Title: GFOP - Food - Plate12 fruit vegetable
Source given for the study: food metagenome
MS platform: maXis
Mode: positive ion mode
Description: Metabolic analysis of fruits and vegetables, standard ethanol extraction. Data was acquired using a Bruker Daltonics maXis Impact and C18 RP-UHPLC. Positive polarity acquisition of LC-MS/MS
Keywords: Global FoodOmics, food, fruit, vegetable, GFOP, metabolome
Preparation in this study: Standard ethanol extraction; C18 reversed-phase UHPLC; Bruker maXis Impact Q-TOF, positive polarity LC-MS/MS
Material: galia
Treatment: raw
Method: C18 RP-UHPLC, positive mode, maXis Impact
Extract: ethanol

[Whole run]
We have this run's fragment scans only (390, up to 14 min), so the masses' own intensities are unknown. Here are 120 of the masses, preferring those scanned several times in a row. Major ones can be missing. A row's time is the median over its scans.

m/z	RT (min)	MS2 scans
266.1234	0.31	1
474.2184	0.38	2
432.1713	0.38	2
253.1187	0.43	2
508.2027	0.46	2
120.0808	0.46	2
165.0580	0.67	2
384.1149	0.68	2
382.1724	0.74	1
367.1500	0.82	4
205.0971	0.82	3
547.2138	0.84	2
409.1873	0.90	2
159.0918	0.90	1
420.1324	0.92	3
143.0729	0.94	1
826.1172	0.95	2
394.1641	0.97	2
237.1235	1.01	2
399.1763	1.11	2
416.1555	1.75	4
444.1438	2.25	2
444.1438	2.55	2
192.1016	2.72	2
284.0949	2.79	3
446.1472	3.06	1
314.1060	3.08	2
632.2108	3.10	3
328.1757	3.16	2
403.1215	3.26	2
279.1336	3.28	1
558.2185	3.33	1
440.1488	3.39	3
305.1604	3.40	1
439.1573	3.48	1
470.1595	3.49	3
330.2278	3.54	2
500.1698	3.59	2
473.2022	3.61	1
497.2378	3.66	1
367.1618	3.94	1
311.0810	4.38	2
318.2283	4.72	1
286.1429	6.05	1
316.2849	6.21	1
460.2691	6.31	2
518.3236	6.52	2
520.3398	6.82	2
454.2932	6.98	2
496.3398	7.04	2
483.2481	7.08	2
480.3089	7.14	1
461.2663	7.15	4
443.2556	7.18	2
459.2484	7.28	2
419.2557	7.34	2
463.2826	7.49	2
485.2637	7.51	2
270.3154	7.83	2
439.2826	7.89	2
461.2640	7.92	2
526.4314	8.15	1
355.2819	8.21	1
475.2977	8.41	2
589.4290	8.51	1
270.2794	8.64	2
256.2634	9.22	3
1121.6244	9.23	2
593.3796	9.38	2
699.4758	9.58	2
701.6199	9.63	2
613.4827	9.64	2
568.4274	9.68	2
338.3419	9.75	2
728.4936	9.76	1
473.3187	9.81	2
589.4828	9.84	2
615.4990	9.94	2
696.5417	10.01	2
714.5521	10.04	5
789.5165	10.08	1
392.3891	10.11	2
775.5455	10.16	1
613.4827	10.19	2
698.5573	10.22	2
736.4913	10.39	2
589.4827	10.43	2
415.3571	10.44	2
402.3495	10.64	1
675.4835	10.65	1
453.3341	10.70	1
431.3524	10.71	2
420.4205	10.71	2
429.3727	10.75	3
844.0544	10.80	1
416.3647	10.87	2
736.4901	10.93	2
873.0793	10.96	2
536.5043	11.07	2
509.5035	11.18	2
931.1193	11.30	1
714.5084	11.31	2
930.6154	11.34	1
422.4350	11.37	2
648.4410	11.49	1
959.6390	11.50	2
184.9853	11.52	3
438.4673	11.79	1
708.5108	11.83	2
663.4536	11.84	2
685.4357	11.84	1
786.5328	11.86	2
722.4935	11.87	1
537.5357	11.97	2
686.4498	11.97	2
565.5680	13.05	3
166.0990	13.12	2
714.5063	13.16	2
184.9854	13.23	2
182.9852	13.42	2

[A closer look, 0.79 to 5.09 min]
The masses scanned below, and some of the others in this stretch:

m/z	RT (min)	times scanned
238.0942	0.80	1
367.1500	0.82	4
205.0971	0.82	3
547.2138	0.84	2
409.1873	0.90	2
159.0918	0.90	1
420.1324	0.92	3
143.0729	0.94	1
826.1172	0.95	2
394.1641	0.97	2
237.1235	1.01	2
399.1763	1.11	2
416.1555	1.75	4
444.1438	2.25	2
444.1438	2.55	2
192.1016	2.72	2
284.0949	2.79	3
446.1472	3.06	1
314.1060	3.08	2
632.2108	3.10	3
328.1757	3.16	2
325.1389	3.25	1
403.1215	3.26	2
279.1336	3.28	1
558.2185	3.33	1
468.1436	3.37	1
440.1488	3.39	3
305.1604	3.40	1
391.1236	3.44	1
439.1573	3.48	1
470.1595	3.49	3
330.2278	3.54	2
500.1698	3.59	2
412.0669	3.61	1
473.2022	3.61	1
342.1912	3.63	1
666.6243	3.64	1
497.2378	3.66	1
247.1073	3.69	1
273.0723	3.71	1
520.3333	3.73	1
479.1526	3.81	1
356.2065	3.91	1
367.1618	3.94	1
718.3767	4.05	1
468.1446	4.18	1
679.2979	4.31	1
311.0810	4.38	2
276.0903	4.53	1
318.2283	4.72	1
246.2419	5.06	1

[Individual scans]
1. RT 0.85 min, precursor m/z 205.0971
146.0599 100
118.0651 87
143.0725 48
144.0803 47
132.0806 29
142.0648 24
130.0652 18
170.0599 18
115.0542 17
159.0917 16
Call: [M+H]+, C11H12N2O2, NC(Cc1c[nH]c2ccccc12)C(=O)O, Tryptophan [level 2]. Belongs to Organoheterocyclic compounds / Indoles and derivatives.
Assigned peaks: 115.0542 C9H7+ loss of C2H6N2O2; 118.0651 C8H8N+ loss of C3H5NO2; 130.0652 C9H8N+ indolylmethyl (quinolinium); 132.0806 C9H10N+ loss of C2H3NO2; 142.0648 C10H8N+ loss of CH5NO2; 143.0725 C10H9N+•; 144.0803 C10H10N+ loss of CH3NO2; 146.0599 C9H8NO+ loss of C2H5NO; 159.0917 C10H11N2+ tryptophan immonium; 170.0599 C11H8NO+ loss of H2O + NH3

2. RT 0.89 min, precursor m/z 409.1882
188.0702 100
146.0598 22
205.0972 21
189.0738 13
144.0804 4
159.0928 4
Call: Elutes with scan 1, and together they fit one molecule, C11H12N2O2, as [M+H]+ there and [2M+H]+ here. That would make the ion C22H25N4O4+.
Assigned peaks: 144.0804 C10H10N+; 146.0598 C9H8NO+; 188.0702 C11H10NO2+; 205.0972 C11H13N2O2+

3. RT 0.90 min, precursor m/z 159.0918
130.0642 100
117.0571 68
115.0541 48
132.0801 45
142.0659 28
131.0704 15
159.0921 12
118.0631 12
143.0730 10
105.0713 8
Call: Best ion formula, uncertain: C10H11N2+. The call may need more than this one scan. (p = 0.74).
Possible structures for C10H10N2 [M+H]+ (probability): Nicotyrine, Cn1cccc1-c1cccnc1, p=7%; 1,5-Naphthalenediamine, Nc1cccc2c(N)cccc12, p=4%; 2-methyl-8-quinolinamine, Cc1ccc2cccc(N)c2n1, p=3%; not listed, p=86%
Assigned peaks: 115.0541 C9H7+ loss of CH4N2; 117.0571 C8H7N+•; 130.0642 C9H8N+ loss of CH3N; 132.0801 C9H10N+ loss of HCN; 142.0659 C10H8N+ loss of NH3; 159.0921 C10H11N2+ precursor

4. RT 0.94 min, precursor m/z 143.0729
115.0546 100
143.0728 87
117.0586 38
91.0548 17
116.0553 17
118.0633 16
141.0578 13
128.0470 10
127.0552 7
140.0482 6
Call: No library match. Formula: undetermined. Low-mass fragments fit 115.0546 C9H7+, 91.0548 C7H7+. Commonly read as 91.0548 (benzyl or tropylium), though other structures fit.

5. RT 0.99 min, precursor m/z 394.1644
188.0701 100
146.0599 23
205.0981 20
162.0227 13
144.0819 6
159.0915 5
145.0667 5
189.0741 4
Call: Likely formula C15H27N3O7S ([M+H]+, ion C15H28N3O7S+). (p = 0.87). Likely class: Carboxylic acids and derivatives. A better scan would help confirm this.
Possible structures for C15H27N3O7S [M+H]+ (probability): NC(CCC(=O)NC(CSCCCCCO)C(=O)NCC(=O)O)C(=O)O, p=7%; CC(C)(CCO)SCC(NC(=O)CCC(N)C(=O)O)C(=O)NCC(=O)O, p=7%; CCCC(O)CSCC(NC(=O)CCC(N)C(=O)O)C(=O)NCC(=O)O, p=4%; not listed, p=82%
Assigned peaks: 146.0599 C9H8NO+; 159.0915 C10H11N2+; 162.0227 C5H8NO3S+; 188.0701 C11H10NO2+; 205.0981 C11H13N2O2+

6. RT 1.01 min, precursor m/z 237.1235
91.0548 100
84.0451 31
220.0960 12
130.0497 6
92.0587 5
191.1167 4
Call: Likely formula C12H16N2O3 ([M+H]+, ion C12H17N2O3+). (p = 0.98). Likely class: Carboxylic acids and derivatives.
Possible structures for C12H16N2O3 [M+H]+ (probability): 2-amino-5-(benzylamino)-5-oxopentanoic acid, NC(CCC(=O)NCc1ccccc1)C(=O)O (in silico), p=22%; not listed, p=78%
Assigned peaks: 84.0451 C4H6NO+; 91.0548 C7H7+; 130.0497 C5H8NO3+; 220.0960 C12H14NO3+ loss of NH3

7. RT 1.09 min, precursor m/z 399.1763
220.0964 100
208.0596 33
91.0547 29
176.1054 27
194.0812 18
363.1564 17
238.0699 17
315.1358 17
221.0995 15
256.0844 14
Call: Likely metal adduct ion. (p = 0.61)

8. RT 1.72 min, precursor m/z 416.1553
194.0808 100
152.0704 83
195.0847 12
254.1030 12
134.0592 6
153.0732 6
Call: Likely formula C18H25NO10 ([M+H]+, ion C18H26NO10+). (p = 0.70).
Possible structures for C18H25NO10 [M+H]+ (probability): CC(=O)OCc1cnc(C)c(OC2OC(CO)C(O)C(O)C2O)c1COC(C)=O (in silico), p=7%; CC(=O)OC1CN2CC(OC(C)=O)C(OC(C)=O)C2C(OC(C)=O)C1OC(C)=O, p=6%; not listed, p=87%
Assigned peaks: 134.0592 C8H8NO+; 152.0704 C8H10NO2+; 194.0808 C10H12NO3+; 254.1030 C12H16NO5+

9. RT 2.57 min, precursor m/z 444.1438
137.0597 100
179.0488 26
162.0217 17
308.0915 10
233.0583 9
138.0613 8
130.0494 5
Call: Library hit: COc1cc(CNC(CCC(=O)NC(CS)C(=O)NCC(=O)O)C(=O)O)ccc1O; C18H25N3O8S; [M+H]+.
Assigned peaks: 130.0494 C5H8NO3+; 137.0597 C8H9O2+; 162.0217 C5H8NO3S+; 308.0915 C10H18N3O6S+

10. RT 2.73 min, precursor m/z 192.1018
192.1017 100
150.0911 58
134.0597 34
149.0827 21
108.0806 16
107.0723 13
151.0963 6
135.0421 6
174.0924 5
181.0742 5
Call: Ion formula C11H14NO2+; adduct and structure open. (p = 1.00). Likely class: Pyridines and derivatives.
Assigned peaks: 107.0723 C7H9N+•; 108.0806 C7H10N+ loss of C4H4O2; 134.0597 C8H8NO+ loss of C3H6O; 149.0827 C9H11NO+•; 150.0911 C9H12NO+ loss of C2H2O; 192.1017 C11H14NO2+ precursor

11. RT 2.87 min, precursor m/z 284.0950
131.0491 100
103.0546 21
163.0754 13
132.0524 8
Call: Ion formula C13H18NO4S+; adduct and structure open. (p = 1.00). Likely class: Carboxylic acids and derivatives.
Assigned peaks: 103.0546 C8H7+; 131.0491 C9H7O+; 163.0754 C10H11O2+

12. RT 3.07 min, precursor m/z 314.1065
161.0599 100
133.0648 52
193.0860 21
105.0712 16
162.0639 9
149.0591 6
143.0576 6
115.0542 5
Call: Ion formula C14H20NO5S+; adduct and structure open. (p = 0.99).
Assigned peaks: 115.0542 C9H7+; 133.0648 C9H9O+; 149.0591 C9H9O2+; 161.0599 C10H9O2+; 193.0860 C11H13O3+

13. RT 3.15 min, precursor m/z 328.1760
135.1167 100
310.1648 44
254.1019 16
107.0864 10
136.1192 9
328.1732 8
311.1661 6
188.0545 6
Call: Likely formula C16H25NO6 ([M+H]+, ion C16H26NO6+). (p = 0.88).
Assigned peaks: 107.0864 C8H11+; 135.1167 C10H15+; 188.0545 C7H10NO5+; 254.1019 C12H16NO5+ loss of C4H10O; 310.1648 C16H24NO5+ loss of H2O; 328.1732 C16H26NO6+ precursor

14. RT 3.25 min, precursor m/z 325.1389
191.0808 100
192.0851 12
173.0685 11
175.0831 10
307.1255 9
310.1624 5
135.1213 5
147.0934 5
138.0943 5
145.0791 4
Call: Best ion formula, uncertain: C15H21N2O6+. The call may need more than this one scan. (p = 0.52).
Possible structures for C15H20N2O6 [M+H]+ (probability): Quinoxalinedione + 2Methyl +, Cc1cc2[nH]c(=O)c(=O)n(CC(O)C(O)C(O)CO)c2cc1C, p=33%; not listed, p=67%
Assigned peaks: 191.0808 C10H11N2O2+

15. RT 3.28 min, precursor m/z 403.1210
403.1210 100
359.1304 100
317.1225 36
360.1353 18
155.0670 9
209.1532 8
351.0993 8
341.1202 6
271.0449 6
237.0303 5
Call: Likely formula C15H24O11 ([M+Na]+, ion C15H24NaO11+). (p = 0.91).
Assigned peaks: 155.0670 C6H12NaO3+; 317.1225 C14H21O8+ loss of CH3NaO3; 341.1202 C14H22NaO8+ loss of CH2O3; 359.1304 C14H24NaO9+ loss of CO2; 403.1210 C15H24NaO11+ precursor

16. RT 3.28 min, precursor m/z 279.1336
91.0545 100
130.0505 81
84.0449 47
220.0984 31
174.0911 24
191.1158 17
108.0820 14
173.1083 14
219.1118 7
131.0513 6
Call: Likely formula C14H18N2O4 ([M+H]+, ion C14H19N2O4+). (p = 0.98). Likely class: Carboxylic acids and derivatives.
Possible structures for C14H18N2O4 [M+H]+ (probability): CC(=O)NC(CCC(=O)NCc1ccccc1)C(=O)O (in silico), p=20%; not listed, p=80%
Assigned peaks: 84.0449 C4H6NO+; 91.0545 C7H7+; 130.0505 C5H8NO3+; 174.0911 C11H12NO+

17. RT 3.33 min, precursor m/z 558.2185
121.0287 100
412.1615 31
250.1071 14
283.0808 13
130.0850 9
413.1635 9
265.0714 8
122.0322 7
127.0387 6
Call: Ion formula C25H36NO13+; adduct and structure open. (p = 0.98). Likely class: Organooxygen compounds.
Assigned peaks: 121.0287 C7H5O2+; 127.0387 C6H7O3+; 250.1071 C13H16NO4+; 265.0714 C13H13O6+; 283.0808 C13H15O7+; 412.1615 C19H26NO9+

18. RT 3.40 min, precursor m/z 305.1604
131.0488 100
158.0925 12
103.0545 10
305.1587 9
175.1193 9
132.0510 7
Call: Tentatively N=C(N)NCCCC(NC(=O)C=Cc1ccccc1)C(=O)O (C15H20N4O3, [M+H]+). (p = 0.63). Likely class: Carboxylic acids and derivatives.
Possible structures for C15H20N4O3 [M+H]+ (probability): N=C(N)NCCCC(NC(=O)C=Cc1ccccc1)C(=O)O, p=63%; not listed, p=37%
Assigned peaks: 103.0545 C8H7+; 131.0488 C9H7O+; 158.0925 C6H12N3O2+; 175.1193 C6H15N4O2+; 305.1587 C15H21N4O3+ precursor

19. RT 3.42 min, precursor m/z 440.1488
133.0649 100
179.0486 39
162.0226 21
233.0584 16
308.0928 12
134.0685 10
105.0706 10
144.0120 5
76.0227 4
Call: Likely formula C19H25N3O7S ([M+H]+, ion C19H26N3O7S+). (p = 0.99). Likely class: Carboxylic acids and derivatives.
Possible structures for C19H25N3O7S [M+H]+ (probability): O=C(O)CNC(=O)C(CS)NC(=O)CCC(NCC=Cc1ccc(O)cc1)C(=O)O (in silico), p=18%; NC(CCC(=O)NC(CSC(CC=O)c1ccccc1)C(=O)NCC(=O)O)C(=O)O, p=13%; NC(CCC(=O)NC(CSCC=Cc1ccc(O)cc1)C(=O)NCC(=O)O)C(=O)O, p=9%; not listed, p=60%
Assigned peaks: 105.0706 C8H9+; 133.0649 C9H9O+; 144.0120 C5H6NO2S+; 162.0226 C5H8NO3S+

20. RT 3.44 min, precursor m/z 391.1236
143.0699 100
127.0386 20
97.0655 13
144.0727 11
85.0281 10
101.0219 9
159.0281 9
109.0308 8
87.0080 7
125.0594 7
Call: Ion formula C16H23O11+; adduct and structure open. (p = 0.97).
Assigned peaks: 85.0281 C4H5O2+; 87.0080 C3H3O3+; 97.0655 C6H9O+; 125.0594 C7H9O2+; 127.0386 C6H7O3+; 143.0699 C7H11O3+; 159.0281 C6H7O5+

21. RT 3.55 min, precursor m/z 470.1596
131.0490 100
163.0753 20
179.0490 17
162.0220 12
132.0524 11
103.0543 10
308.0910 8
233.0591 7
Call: Likely formula C20H27N3O8S ([M+H]+, ion C20H28N3O8S+). (p = 0.99). Likely class: Carboxylic acids and derivatives.
Possible structures for C20H27N3O8S [M+H]+ (probability): COc1cc(C=CCSCC(NC(=O)CCC(N)C(=O)O)C(=O)NCC(=O)O)ccc1O, p=23%; COc1cc(C=CCNC(CCC(=O)NC(CS)C(=O)NCC(=O)O)C(=O)O)ccc1O (in silico), p=5%; not listed, p=72%
Assigned peaks: 103.0543 C8H7+; 131.0490 C9H7O+; 162.0220 C5H8NO3S+; 163.0753 C10H11O2+

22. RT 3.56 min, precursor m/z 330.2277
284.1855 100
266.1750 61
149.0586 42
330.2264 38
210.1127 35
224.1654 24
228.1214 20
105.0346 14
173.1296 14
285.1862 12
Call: Best ion formula, uncertain: C17H32NO5+. The call may need more than this one scan. (p = 0.65).
Assigned peaks: 224.1654 C13H22NO2+; 266.1750 C15H24NO3+; 284.1855 C15H26NO4+ loss of C2H6O; 330.2264 C17H32NO5+ precursor

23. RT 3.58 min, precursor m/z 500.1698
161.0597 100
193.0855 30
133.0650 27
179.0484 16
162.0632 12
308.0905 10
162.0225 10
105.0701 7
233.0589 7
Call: Likely formula C21H29N3O9S ([M+H]+, ion C21H30N3O9S+). (p = 0.99). Likely class: Carboxylic acids and derivatives.
Possible structures for C21H29N3O9S [M+H]+ (probability): S-sinapylglutathione, COc1cc(C=CCSCC(NC(=O)CCC(N)C(=O)O)C(=O)NCC(=O)O)cc(OC)c1O, p=43%; sinapyl-glutathione, COc1cc(C=CCNC(CCC(=O)NC(CS)C(=O)NCC(=O)O)C(=O)O)cc(OC)c1O, p=6%; not listed, p=51%
Assigned peaks: 105.0701 C8H9+; 133.0650 C9H9O+; 161.0597 C10H9O2+; 162.0225 C5H8NO3S+; 193.0855 C11H13O3+

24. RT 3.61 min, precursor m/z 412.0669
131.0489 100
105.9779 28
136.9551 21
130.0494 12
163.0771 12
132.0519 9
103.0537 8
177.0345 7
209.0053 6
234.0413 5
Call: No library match. Formula: undetermined. Low-mass fragments fit 130.0494 C5H8NO3+, 103.0537 C8H7+.

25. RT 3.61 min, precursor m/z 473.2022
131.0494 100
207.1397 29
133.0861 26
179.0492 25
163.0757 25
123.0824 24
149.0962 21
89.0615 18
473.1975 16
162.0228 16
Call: Best ion formula, uncertain: C22H33O11+. (p = 0.52).
Assigned peaks: 131.0494 C9H7O+; 133.0861 C6H13O3+; 149.0962 C10H13O+; 163.0757 C10H11O2+; 179.0492 C13H7O+; 473.1975 C22H33O11+ precursor

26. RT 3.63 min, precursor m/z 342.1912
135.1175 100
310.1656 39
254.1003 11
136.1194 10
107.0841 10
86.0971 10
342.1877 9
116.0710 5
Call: Best ion formula, uncertain: C17H28NO6+. (p = 0.78).
Assigned peaks: 86.0971 C5H12N+; 116.0710 C5H10NO2+; 135.1175 C10H15+; 310.1656 C16H24NO5+ loss of CH4O; 342.1877 C17H28NO6+ precursor

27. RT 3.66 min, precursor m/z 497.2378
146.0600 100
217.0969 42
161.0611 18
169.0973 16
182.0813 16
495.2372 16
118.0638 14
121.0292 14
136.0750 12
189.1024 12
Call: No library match. Formula: undetermined. Low-mass fragments fit 169.0973 C8H13N2O2+.

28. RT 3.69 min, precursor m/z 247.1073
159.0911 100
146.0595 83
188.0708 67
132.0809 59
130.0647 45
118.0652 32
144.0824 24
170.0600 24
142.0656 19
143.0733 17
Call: [M+H]+ of N-Acetyltryptophan (C13H14N2O3); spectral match. CC(O)=NC(Cc1c[nH]c2ccccc12)C(=O)O Regioisomers cannot be ruled out by MS2. (Carboxylic acids and derivatives).
Assigned peaks: 118.0652 C8H8N+; 130.0647 C9H8N+ indolylmethyl (quinolinium); 132.0809 C9H10N+; 142.0656 C10H8N+; 143.0733 C10H9N+•; 146.0595 C9H8NO+; 159.0911 C10H11N2+ tryptophan immonium; 170.0600 C11H8NO+ loss of C2H7NO2; 188.0708 C11H10NO2+ loss of C2H5NO

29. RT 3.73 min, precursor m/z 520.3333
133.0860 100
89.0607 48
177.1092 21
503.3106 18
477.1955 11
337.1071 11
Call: Tentatively undecaethylene glycol, OCCOCCOCCOCCOCCOCCOCCOCCOCCOCCOCCO (C22H46O12, [M+NH4]+). A better scan would help confirm this. (p = 0.55).
Possible structures for C22H46O12 [M+NH4]+ (probability): undecaethylene glycol, OCCOCCOCCOCCOCCOCCOCCOCCOCCOCCOCCO, p=55%; CCOC(O)COCCOCCOCCOCCOCCOCCOCCOCCOCCO, p=3%; not listed, p=42%
Assigned peaks: 89.0607 C4H9O2+; 133.0860 C6H13O3+

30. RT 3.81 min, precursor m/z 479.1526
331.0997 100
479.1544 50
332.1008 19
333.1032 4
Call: Ion formula C21H28NaO11+; adduct and structure open. (p = 0.99). Likely class: Cinnamic acids and derivatives.
Possible structures for C21H28O11 [M+Na]+ (probability): CC1OC(OCC2OC(OC(=O)C=Cc3ccccc3)C(O)C(O)C2O)C(O)C(O)C1O, p=23%; not listed, p=77%
Assigned peaks: 331.0997 C12H20NaO9+; 479.1544 C21H28NaO11+ precursor

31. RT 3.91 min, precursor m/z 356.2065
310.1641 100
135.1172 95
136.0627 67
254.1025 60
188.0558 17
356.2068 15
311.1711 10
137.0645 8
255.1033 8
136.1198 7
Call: Likely formula C18H29NO6 ([M+H]+, ion C18H30NO6+). (p = 0.75).
Assigned peaks: 135.1172 C10H15+; 188.0558 C7H10NO5+; 254.1025 C12H16NO5+; 310.1641 C16H24NO5+ loss of C2H6O; 356.2068 C18H30NO6+ precursor

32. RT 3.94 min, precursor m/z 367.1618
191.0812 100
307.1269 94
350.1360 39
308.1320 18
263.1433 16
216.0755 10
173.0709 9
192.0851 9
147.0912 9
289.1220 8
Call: Likely formula C16H19N3O6 ([M+NH4]+, ion C16H23N4O6+).

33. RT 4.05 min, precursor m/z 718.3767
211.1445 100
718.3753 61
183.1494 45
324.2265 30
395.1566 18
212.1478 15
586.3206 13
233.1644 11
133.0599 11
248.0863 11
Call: Best ion formula, uncertain: C34H52N7O10+. (p = 0.83).
Possible structures for C34H51N7O10 [M+H]+ (probability): CCC(C)C(NC(=O)C(CC(=O)O)NC(=O)C(Cc1ccc(O)cc1)NC(=O)C(NC(=O)C1CCCN1)C(C)CC)C(=O)NC(C=O)CC(N)=O, p=11%; CCC(C)C(NC(=O)C1CCCN1C(=O)C(N)CC(C)C)C(=O)NC(CC(N)=O)C(=O)NC(Cc1ccccc1)C(=O)NC(CC(=O)O)C(=O)O (in silico), p=10%; CCC(C)C(NC(=O)C(CC(=O)O)NC(=O)C(CC(N)=O)NC(=O)C(Cc1ccccc1)NC(=O)C(NC(=O)C1CCCN1)C(C)CC)C(=O)O (in silico), p=5%; not listed, p=74%
Assigned peaks: 133.0599 C4H9N2O3+; 183.1494 C10H19N2O+; 211.1445 C11H19N2O2+; 233.1644 C14H21N2O+; 248.0863 C6H12N6O5+•; 395.1566 C17H23N4O7+; 586.3206 C25H44N7O9+; 718.3753 C34H52N7O10+ precursor

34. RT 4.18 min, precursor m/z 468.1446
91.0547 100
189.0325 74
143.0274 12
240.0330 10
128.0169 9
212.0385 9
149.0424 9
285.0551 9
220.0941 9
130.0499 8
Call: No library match. Formula: undetermined. Low-mass fragments fit 130.0499 C5H8NO3+, 91.0547 C7H7+. Commonly read as 91.0547 (benzyl or tropylium), though other structures fit.

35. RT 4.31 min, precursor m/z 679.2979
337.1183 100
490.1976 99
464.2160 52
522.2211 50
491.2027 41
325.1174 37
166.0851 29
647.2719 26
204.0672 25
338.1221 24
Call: Tentatively Hv-NCC-1, COC(=O)C1C(=O)c2c([nH]c(Cc3[nH]c(C=O)c(C)c3CCO)c2C)C1c1[nH]c(CC2NC(=O)C(C(O)CO)=C2C)c(C)c1CCC(=O)O (C35H42N4O10, [M+H]+). (p = 0.67). Likely class: Tetrapyrroles and derivatives.
Possible structures for C35H42N4O10 [M+H]+ (probability): Hv-NCC-1, COC(=O)C1C(=O)c2c([nH]c(Cc3[nH]c(C=O)c(C)c3CCO)c2C)C1c1[nH]c(CC2NC(=O)C(C(O)CO)=C2C)c(C)c1CCC(=O)O, p=67%; not listed, p=33%
Assigned peaks: 166.0851 C7H10N4O+•; 204.0672 C14H8N2+•; 325.1174 C18H17N2O4+; 337.1183 C19H17N2O4+; 464.2160 C23H32N2O8+•; 490.1976 C27H28N3O6+; 522.2211 C25H34N2O10+•; 647.2719 C34H39N4O9+ loss of CH4O

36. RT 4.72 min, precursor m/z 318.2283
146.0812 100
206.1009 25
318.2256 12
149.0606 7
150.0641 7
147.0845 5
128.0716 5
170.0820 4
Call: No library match. Formula candidates: C16H32NO5+ 0.25. Low-mass fragments fit 146.0812 C6H12NO3+.

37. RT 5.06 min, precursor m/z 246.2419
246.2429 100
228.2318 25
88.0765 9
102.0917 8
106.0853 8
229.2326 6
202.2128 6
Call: Ion formula C14H32NO2+; adduct and structure open. (p = 1.00). Likely class: Fatty Acyls.
Assigned peaks: 228.2318 C14H30NO+ loss of H2O; 246.2429 C14H32NO2+ precursor

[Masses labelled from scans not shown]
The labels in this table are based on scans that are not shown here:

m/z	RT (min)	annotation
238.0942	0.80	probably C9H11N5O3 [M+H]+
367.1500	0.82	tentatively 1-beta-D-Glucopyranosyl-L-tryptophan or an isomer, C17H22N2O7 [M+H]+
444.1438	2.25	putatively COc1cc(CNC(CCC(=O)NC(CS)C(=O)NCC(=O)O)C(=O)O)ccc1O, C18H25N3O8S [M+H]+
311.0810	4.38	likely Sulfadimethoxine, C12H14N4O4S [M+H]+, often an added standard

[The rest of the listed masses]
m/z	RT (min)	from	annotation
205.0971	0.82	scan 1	putatively Tryptophan, C11H12N2O2 [M+H]+
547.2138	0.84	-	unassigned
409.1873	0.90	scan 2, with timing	probably [2M+H]+ of the molecule that gives 205.0971 (putatively Tryptophan)
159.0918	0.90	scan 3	tentatively C10H11N2+
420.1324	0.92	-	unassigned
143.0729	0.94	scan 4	unassigned
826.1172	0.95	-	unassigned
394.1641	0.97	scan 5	probably C15H27N3O7S [M+H]+
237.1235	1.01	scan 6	probably C12H16N2O3 [M+H]+
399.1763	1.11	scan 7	probably a metal adduct ion
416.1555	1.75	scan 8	probably C18H25NO10 [M+H]+
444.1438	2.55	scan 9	putatively COc1cc(CNC(CCC(=O)NC(CS)C(=O)NCC(=O)O)C(=O)O)ccc1O, C18H25N3O8S [M+H]+
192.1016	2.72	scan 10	C11H14NO2+
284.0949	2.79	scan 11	C13H18NO4S+
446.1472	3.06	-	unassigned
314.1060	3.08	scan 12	C14H20NO5S+
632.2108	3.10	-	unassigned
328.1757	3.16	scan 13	probably C16H25NO6 [M+H]+
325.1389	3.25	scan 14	tentatively C15H21N2O6+
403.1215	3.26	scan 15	probably C15H24O11 [M+Na]+
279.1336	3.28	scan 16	probably C14H18N2O4 [M+H]+
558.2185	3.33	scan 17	C25H36NO13+
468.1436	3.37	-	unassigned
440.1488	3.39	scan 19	probably C19H25N3O7S [M+H]+
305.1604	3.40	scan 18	tentatively N=C(N)NCCCC(NC(=O)C=Cc1ccccc1)C(=O)O, C15H20N4O3 [M+H]+
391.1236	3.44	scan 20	C16H23O11+
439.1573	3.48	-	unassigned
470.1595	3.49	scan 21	probably C20H27N3O8S [M+H]+
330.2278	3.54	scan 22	tentatively C17H32NO5+
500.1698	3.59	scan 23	probably C21H29N3O9S [M+H]+
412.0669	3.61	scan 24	unassigned
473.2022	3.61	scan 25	tentatively C22H33O11+
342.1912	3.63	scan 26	tentatively C17H28NO6+
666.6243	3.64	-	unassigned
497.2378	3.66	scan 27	unassigned
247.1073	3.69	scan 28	putatively N-Acetyltryptophan, C13H14N2O3 [M+H]+
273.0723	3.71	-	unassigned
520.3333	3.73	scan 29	tentatively undecaethylene glycol, C22H46O12 [M+NH4]+, usually a lab contaminant
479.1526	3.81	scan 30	C21H28NaO11+
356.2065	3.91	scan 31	probably C18H29NO6 [M+H]+
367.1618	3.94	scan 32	probably C16H19N3O6 [M+NH4]+
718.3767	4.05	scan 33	tentatively C34H52N7O10+
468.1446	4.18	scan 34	unassigned
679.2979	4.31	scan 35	tentatively Hv-NCC-1, C35H42N4O10 [M+H]+
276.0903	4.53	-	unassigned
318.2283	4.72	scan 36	unassigned
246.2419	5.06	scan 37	C14H32NO2+

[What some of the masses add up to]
- At 0.82 min, 2 masses probably come from one molecule, putatively Tryptophan (C11H12N2O2): 205.0971 [M+H]+ and 409.1873 [2M+H]+.